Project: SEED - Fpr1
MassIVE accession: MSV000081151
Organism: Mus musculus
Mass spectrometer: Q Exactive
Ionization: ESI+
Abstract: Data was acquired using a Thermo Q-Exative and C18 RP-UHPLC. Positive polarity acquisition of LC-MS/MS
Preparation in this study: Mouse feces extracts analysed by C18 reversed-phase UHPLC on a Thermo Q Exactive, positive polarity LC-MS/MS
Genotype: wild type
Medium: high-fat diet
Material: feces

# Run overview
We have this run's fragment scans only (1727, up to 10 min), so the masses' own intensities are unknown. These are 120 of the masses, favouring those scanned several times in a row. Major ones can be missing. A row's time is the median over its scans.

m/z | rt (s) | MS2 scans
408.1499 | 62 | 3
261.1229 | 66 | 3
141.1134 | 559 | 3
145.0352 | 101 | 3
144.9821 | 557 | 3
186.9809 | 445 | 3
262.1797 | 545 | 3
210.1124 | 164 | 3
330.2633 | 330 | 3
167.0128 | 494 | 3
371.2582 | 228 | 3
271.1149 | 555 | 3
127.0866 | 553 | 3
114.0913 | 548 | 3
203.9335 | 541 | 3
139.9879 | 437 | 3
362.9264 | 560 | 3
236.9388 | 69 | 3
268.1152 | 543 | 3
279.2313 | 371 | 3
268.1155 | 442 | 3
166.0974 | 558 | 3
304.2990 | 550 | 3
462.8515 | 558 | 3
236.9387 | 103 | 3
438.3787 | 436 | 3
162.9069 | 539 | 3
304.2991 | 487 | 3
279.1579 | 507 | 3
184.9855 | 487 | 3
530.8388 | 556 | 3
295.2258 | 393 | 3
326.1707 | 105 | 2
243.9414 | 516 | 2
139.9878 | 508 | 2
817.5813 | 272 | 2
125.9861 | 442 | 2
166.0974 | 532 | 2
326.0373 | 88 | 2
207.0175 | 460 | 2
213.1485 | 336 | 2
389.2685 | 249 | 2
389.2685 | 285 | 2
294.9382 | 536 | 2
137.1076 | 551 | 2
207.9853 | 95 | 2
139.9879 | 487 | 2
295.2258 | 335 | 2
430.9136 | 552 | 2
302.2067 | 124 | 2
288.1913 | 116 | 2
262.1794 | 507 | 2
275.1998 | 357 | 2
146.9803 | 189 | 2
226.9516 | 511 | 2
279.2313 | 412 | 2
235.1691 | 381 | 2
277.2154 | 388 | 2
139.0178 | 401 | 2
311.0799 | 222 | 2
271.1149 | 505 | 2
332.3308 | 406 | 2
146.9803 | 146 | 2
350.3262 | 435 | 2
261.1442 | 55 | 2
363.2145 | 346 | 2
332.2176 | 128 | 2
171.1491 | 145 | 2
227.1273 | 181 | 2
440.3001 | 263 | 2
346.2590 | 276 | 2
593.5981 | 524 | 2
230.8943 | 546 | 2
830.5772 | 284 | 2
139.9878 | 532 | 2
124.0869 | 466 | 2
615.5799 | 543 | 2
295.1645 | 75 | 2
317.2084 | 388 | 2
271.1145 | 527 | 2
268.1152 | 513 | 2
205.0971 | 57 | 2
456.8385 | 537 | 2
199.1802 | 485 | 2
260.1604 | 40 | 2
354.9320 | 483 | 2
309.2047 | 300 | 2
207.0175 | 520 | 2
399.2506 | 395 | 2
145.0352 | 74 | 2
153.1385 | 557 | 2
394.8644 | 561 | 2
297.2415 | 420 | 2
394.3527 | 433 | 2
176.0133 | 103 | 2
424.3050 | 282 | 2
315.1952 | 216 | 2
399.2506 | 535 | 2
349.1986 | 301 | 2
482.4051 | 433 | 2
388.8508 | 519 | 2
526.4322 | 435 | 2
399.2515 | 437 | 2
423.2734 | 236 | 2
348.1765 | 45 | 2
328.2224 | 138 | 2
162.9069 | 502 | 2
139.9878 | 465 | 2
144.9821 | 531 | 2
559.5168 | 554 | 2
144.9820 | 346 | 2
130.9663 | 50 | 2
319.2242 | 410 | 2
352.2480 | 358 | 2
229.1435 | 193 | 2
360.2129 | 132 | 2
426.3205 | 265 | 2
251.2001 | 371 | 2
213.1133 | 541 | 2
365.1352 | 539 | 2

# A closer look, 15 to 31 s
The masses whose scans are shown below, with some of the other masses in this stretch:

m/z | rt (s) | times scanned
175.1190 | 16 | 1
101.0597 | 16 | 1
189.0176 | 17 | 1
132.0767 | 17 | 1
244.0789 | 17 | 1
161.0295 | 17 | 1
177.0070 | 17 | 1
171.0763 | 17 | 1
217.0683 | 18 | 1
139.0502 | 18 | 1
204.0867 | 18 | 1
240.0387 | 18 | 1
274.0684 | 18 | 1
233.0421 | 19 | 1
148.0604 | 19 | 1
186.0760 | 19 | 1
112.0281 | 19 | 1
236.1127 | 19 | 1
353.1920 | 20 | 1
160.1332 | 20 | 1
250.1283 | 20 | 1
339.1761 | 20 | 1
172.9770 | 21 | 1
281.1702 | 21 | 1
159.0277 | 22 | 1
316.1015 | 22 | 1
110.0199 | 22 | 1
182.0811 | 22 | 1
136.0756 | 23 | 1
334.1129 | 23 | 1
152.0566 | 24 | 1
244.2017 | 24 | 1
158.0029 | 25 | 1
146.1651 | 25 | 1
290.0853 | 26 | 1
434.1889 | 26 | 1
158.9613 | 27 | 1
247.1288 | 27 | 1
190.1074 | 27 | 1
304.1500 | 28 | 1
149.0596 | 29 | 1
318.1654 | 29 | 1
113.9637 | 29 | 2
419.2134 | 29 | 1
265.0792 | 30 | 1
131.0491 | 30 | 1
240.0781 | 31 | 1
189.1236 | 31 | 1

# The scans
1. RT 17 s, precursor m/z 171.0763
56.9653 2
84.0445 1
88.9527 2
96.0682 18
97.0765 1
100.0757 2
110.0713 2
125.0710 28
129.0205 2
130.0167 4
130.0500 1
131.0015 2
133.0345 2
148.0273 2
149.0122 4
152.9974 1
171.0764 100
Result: Tentatively 1-methyl-5-imidazolelactic acid, Cn1cncc1CC(O)C(=O)O (C7H10N2O3, [M+H]+).
Assigned peaks: 171.0764 = C7H11N2O3+ (precursor) | 130.0500 = C5H8NO3+ (loss of C2H3N) | 125.0710 = C6H9N2O+ (loss of CH2O2) | 100.0757 = C5H10NO+ (loss of C2HNO2) | 97.0765 = C5H9N2+ (loss of C2H2O3) | 84.0445 = C4H6NO+ (loss of C3H5NO2)
Ranked candidates for C7H10N2O3 [M+H]+: 1-methyl-5-imidazolelactic acid, Cn1cncc1CC(O)C(=O)O 0.62 | other 0.38

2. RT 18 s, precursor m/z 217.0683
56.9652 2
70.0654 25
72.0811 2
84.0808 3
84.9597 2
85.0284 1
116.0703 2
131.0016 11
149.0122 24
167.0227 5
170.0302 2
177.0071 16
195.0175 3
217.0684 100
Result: Low-mass fragments fit 70.0654 C4H8N+. Possible markers: 70.0654 (proline immonium).

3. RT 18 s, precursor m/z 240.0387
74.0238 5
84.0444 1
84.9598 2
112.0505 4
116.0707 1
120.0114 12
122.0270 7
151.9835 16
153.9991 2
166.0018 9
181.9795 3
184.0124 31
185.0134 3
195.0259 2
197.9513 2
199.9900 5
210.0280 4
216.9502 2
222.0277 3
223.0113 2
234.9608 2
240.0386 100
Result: Losses from the precursor: CH2O to 210.0280. Low-mass fragments fit 112.0505 C4H6N3O+, 74.0238 C2H4NO2+.

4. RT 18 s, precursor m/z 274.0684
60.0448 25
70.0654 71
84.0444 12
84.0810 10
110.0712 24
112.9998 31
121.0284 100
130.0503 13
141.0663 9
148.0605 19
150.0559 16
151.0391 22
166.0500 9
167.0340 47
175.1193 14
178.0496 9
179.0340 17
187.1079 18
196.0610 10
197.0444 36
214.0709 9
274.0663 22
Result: Likely Methyl 2-acetamido-2-deoxy-glucopyranoside, COC1OC(CO)C(O)C(O)C1NC(C)=O or a close isomer (C9H17NO6, [M+K]+). Likely class: Organooxygen compounds. Another ion of the same compound would help confirm this.
Assigned peaks: 274.0663 = C9H17KNO6+ (precursor) | 167.0340 = C8H7O4+ | 166.0500 = C8H8NO3+ | 151.0391 = C8H7O3+ | 150.0559 = C8H8NO2+ | 148.0605 = C5H10NO4+ (loss of C4H7KO2) | 130.0503 = C5H8NO3+ (loss of C4H9KO3) | 121.0284 = C7H5O2+ | 112.9998 = C3H6KO2+ (loss of C6H11NO4) | 84.0810 = C5H10N+ (loss of C4H7KO6) | 84.0444 = C4H6NO+ (loss of C5H11KO5) | 70.0654 = C4H8N+ | 60.0448 = C2H6NO+

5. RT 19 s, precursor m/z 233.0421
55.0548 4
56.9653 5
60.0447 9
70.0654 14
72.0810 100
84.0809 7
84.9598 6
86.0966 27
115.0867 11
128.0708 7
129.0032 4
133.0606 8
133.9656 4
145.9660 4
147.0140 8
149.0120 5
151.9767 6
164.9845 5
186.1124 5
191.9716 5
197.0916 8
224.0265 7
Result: Low-mass fragments fit 128.0708 C6H10NO2+, 84.0809 C5H10N+, 72.0810 C4H10N+, 70.0654 C4H8N+, 60.0447 C2H6NO+.

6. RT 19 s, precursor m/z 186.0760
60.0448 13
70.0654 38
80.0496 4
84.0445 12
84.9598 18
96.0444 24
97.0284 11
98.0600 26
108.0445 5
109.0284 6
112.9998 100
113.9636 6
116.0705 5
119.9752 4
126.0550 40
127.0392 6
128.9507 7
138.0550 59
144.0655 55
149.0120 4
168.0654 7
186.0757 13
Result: Composition C8H12NO4+; not identified further. May be an in-source fragment.
Assigned peaks: 186.0757 = C8H12NO4+ (precursor) | 168.0654 = C8H10NO3+ (loss of H2O) | 144.0655 = C6H10NO3+ (loss of C2H2O) | 138.0550 = C7H8NO2+ (loss of CH4O2) | 127.0392 = C6H7O3+ (loss of C2H5NO) | 126.0550 = C6H8NO2+ (loss of C2H4O2) | 116.0705 = C5H10NO2+ (loss of C3H2O2) | 109.0284 = C6H5O2+ (loss of C2H7NO2) | 108.0445 = C6H6NO+ (loss of C2H6O3) | 98.0600 = C5H8NO+ (loss of C3H4O3) | 97.0284 = C5H5O2+ (loss of C3H7NO2) | 96.0444 = C5H6NO+ (loss of C3H6O3) | 84.0445 = C4H6NO+ (loss of C4H6O3) | 80.0496 = C5H6N+ (loss of C3H6O4) | 70.0654 = C4H8N+ (loss of C4H4O4) | 60.0448 = C2H6NO+ (loss of C6H6O3)

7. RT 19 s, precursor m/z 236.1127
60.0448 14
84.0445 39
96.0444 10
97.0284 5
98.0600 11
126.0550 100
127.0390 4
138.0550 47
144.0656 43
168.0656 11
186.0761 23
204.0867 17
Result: Elutes with scan 4, and together they fit one molecule, C9H17NO6, as [M+K]+ there and [M+H]+ here. Likely Methyl 2-acetamido-2-deoxy-glucopyranoside, COC1OC(CO)C(O)C(O)C1NC(C)=O or a close isomer (C9H17NO6, [M+H]+).
Assigned peaks: 204.0867 = C8H14NO5+ (loss of CH4O) | 186.0761 = C8H12NO4+ | 168.0656 = C8H10NO3+ | 144.0656 = C6H10NO3+ (loss of C3H8O3) | 138.0550 = C7H8NO2+ | 127.0390 = C6H7O3+ | 126.0550 = C6H8NO2+ | 98.0600 = C5H8NO+ (loss of C4H10O5) | 97.0284 = C5H5O2+ | 96.0444 = C5H6NO+ | 84.0445 = C4H6NO+ (loss of C5H12O5) | 60.0448 = C2H6NO+ (loss of C7H12O5)
Ranked candidates for C9H17NO6 [M+H]+: Methyl 2-acetamido-2-deoxy-glucopyranoside, COC1OC(CO)C(O)C(O)C1NC(C)=O 0.30 | COC1OC(CO)C(O)C(NC(C)=O)C1O 0.04 | COC1OC(C(O)CO)C(O)C1NC(C)=O 0.03 | other 0.63

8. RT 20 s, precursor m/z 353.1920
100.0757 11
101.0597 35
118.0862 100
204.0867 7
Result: Candidate ion formulas, none certain: C14H29N2O8+ 0.80; C15H33N2O3S2+ 0.12. Under C14H29N2O8+: assigned ions: 204.0867 C8H14NO5+, 118.0862 C5H12NO2+, 101.0597 C5H9O2+, 100.0757 C5H10NO+.

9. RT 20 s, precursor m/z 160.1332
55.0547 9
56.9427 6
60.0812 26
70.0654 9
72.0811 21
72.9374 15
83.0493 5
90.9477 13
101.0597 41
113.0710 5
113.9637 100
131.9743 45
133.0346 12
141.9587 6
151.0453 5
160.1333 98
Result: Composition C8H18NO2+; not identified further.

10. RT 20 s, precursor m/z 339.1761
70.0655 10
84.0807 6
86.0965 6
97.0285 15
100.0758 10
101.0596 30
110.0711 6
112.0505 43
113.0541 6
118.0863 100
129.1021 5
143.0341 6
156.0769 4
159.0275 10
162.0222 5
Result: Low-mass fragments fit 118.0863 C5H12NO2+, 112.0505 C4H6N3O+, 110.0711 C5H8N3+, 101.0596 C5H9O2+, 100.0758 C5H10NO+, 97.0285 C5H5O2+, 86.0965 C5H12N+, 84.0807 C5H10N+, 70.0655 C4H8N+.

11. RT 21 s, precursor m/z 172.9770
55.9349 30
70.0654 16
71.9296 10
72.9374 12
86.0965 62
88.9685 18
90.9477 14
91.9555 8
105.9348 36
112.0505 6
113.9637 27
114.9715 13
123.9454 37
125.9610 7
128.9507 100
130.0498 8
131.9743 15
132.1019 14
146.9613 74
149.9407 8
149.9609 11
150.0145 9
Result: Likely inorganic or metal-containing ion.

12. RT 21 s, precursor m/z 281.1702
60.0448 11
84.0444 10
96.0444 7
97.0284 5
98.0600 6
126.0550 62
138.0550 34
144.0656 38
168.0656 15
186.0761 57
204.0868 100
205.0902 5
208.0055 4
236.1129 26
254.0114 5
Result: Ion formula probably C11H25N2O6+.
Assigned peaks: 236.1129 = C9H18NO6+ (loss of C2H7N) | 204.0868 = C8H14NO5+ | 186.0761 = C8H12NO4+ | 168.0656 = C8H10NO3+ | 144.0656 = C6H10NO3+ | 138.0550 = C7H8NO2+ | 126.0550 = C6H8NO2+ | 98.0600 = C5H8NO+ | 97.0284 = C5H5O2+ | 96.0444 = C5H6NO+ | 84.0444 = C4H6NO+ | 60.0448 = C2H6NO+
Ranked candidates for C11H21NO6 [M+NH4]+: CC(=O)NC1C(OC(C)C)OC(CO)C(O)C1O 0.23 | CCCOC1OC(CO)C(O)C(O)C1NC(C)=O 0.09 | other 0.68

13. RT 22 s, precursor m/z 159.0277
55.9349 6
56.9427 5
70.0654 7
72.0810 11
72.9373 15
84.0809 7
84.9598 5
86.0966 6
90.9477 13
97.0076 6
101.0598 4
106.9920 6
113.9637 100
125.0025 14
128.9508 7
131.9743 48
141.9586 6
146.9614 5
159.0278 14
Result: Likely inorganic or metal-containing ion.

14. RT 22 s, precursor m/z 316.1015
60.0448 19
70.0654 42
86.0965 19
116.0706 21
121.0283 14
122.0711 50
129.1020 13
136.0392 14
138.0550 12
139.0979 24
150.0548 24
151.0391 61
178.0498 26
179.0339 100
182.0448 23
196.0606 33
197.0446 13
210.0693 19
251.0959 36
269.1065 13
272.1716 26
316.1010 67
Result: Ion formula probably C13H18NO8+. A better scan would help confirm this.
Assigned peaks: 316.1010 = C13H18NO8+ (precursor) | 197.0446 = C9H9O5+ (loss of C4H9NO3) | 196.0606 = C9H10NO4+ (loss of C4H8O4) | 182.0448 = C8H8NO4+ (loss of C5H10O4) | 179.0339 = C9H7O4+ (loss of C4H11NO4) | 178.0498 = C9H8NO3+ (loss of C4H10O5) | 151.0391 = C8H7O3+ (loss of C5H11NO5) | 150.0548 = C8H8NO2+ (loss of C5H10O6) | 138.0550 = C7H8NO2+ (loss of C6H10O6) | 136.0392 = C7H6NO2+ (loss of C6H12O6) | 121.0283 = C7H5O2+ (loss of C6H13NO6) | 116.0706 = C5H10NO2+ | 86.0965 = C5H12N+ | 70.0654 = C4H8N+ | 60.0448 = C2H6NO+

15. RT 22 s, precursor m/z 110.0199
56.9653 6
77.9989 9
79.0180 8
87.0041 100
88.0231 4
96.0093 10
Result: Likely inorganic or metal-containing ion.

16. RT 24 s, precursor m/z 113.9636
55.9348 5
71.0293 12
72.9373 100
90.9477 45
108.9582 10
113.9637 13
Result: Likely iron adduct ion: FeC2H4NO+.

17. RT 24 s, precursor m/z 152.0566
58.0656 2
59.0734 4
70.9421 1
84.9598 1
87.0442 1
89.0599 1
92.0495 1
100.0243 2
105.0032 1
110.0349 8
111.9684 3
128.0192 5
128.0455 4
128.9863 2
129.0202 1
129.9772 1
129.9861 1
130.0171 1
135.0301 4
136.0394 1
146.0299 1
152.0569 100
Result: Composition C5H6N5O+; not identified further.

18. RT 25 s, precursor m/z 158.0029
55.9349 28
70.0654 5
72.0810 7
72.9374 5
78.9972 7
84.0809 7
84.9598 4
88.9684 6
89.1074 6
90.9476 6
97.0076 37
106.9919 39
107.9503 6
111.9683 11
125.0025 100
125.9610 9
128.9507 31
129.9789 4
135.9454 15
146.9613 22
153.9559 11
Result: Not annotated.

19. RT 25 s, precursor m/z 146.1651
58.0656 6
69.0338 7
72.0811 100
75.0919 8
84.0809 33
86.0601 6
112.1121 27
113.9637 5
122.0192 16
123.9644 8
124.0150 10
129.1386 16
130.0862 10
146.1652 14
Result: [M+H]+ of C7H19N3, probably spermidine, NCCCCNCCCN. Likely class: Organonitrogen compounds.
Assigned peaks: 146.1652 = C7H20N3+ (precursor) | 129.1386 = C7H17N2+ (loss of NH3) | 75.0919 = C3H11N2+ (loss of C4H9N) | 72.0811 = C4H10N+ (*CCCCN) | 58.0656 = C3H8N+ (loss of C4H12N2)
Ranked candidates for C7H19N3 [M+H]+: spermidine, NCCCCNCCCN 0.83 | other 0.17

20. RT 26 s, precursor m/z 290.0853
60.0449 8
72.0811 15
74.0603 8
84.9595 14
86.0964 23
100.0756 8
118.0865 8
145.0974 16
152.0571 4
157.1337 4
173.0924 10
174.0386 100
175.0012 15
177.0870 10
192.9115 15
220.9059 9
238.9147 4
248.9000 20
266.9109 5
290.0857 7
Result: Ion formula probably C10H13N5NaO4+.
Assigned peaks: 290.0857 = C10H13N5NaO4+ (precursor) | 174.0386 = C5H5N5NaO+ (loss of C5H8O3) | 173.0924 = C7H13N2O3+ (loss of C3N3NaO) | 152.0571 = C5H6N5O+ (loss of C5H7NaO3) | 100.0756 = C5H10NO+ (loss of C5H3N4NaO3) | 74.0603 = C3H8NO+ | 72.0811 = C4H10N+ | 60.0449 = C2H6NO+
Ranked candidates for C10H13N5O4 [M+Na]+: 2'-Deoxyguanosine, N=c1nc(O)c2ncn(C3CC(O)C(CO)O3)c2[nH]1 0.28 | other 0.72

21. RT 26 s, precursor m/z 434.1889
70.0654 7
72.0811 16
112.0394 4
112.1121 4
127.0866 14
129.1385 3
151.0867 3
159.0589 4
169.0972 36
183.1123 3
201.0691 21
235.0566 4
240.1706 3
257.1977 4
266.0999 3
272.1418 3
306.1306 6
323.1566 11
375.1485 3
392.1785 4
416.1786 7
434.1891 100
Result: Ion C17H32N5O4S2+, likely [M+H]+ of C17H31N5O4S2; structure open.
Assigned peaks: 434.1891 = C17H32N5O4S2+ (precursor) | 416.1786 = C17H30N5O3S2+ (loss of H2O) | 392.1785 = C15H30N5O3S2+ (loss of C2H2O) | 323.1566 = C12H27N4O2S2+ (loss of C5H5NO2) | 306.1306 = C12H24N3O2S2+ (loss of C5H8N2O2) | 272.1418 = C12H22N3O2S+ (loss of C5H10N2O2S) | 266.0999 = C9H20N3O2S2+ (loss of C8H12N2O2) | 257.1977 = C12H25N4O2+ (loss of C5H7NO2S2) | 240.1706 = C12H22N3O2+ (loss of C5H10N2O2S2) | 183.1123 = C9H15N2O2+ | 169.0972 = C8H13N2O2+ | 159.0589 = C6H11N2OS+ | 151.0867 = C8H11N2O+ | 129.1385 = C7H17N2+ | 127.0866 = C6H11N2O+ | 112.1121 = C7H14N+ | 112.0394 = C5H6NO2+ | 72.0811 = C4H10N+ | 70.0654 = C4H8N+

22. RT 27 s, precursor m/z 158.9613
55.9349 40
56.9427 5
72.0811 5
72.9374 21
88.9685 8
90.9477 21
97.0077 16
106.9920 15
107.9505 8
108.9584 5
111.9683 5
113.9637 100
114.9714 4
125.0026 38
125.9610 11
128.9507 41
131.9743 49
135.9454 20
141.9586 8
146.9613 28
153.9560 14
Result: Likely salt cluster ion.

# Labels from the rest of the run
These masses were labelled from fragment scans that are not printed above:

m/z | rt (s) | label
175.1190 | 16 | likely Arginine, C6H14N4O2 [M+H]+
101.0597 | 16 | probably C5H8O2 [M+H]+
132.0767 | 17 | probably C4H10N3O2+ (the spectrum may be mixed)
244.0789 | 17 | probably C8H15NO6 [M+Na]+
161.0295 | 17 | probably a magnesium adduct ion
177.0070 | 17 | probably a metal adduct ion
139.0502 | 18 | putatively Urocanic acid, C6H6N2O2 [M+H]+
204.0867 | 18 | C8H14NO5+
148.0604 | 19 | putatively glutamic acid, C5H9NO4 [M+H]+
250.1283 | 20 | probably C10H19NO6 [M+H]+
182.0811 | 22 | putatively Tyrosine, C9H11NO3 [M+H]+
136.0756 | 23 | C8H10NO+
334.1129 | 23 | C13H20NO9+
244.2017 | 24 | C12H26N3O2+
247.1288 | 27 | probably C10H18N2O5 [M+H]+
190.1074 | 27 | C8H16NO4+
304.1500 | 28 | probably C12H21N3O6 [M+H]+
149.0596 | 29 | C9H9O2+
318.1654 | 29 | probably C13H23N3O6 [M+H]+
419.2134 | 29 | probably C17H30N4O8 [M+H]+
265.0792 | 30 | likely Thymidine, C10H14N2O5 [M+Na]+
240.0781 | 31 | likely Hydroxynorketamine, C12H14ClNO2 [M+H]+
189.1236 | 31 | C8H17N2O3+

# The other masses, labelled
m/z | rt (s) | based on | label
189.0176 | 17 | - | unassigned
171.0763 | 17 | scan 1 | tentatively 1-methyl-5-imidazolelactic acid, C7H10N2O3 [M+H]+
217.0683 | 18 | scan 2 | unassigned
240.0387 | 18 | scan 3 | unassigned
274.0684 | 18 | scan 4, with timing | probably [M+K]+ of the molecule that gives 236.1127 (likely Methyl 2-acetamido-2-deoxy-glucopyranoside or an isomer)
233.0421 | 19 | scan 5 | unassigned
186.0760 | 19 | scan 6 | C8H12NO4+
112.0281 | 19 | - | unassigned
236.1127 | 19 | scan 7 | likely Methyl 2-acetamido-2-deoxy-glucopyranoside or an isomer, C9H17NO6 [M+H]+
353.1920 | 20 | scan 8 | unassigned
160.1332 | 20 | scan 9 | probably C8H18NO2+
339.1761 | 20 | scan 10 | unassigned
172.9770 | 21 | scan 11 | probably an inorganic or metal-containing ion
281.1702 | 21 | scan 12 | tentatively C11H25N2O6+
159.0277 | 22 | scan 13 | probably an inorganic or metal-containing ion
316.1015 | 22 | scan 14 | tentatively C13H18NO8+
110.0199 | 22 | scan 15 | probably an inorganic or metal-containing ion
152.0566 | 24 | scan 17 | probably C5H6N5O+
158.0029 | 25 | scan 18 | unassigned
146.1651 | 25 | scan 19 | likely spermidine, C7H19N3 [M+H]+
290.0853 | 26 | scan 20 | tentatively C10H13N5NaO4+
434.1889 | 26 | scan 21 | probably C17H31N5O4S2 [M+H]+
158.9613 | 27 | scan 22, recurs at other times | probably a salt cluster ion (perhaps background, or a peak's tail)
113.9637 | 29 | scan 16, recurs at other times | probably an iron adduct ion (perhaps background, or a peak's tail)
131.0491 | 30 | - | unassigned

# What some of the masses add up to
- At 19 s, 2 masses probably come from one molecule, likely Methyl 2-acetamido-2-deoxy-glucopyranoside or an isomer (C9H17NO6): 236.1127 [M+H]+ and 274.0684 [M+K]+.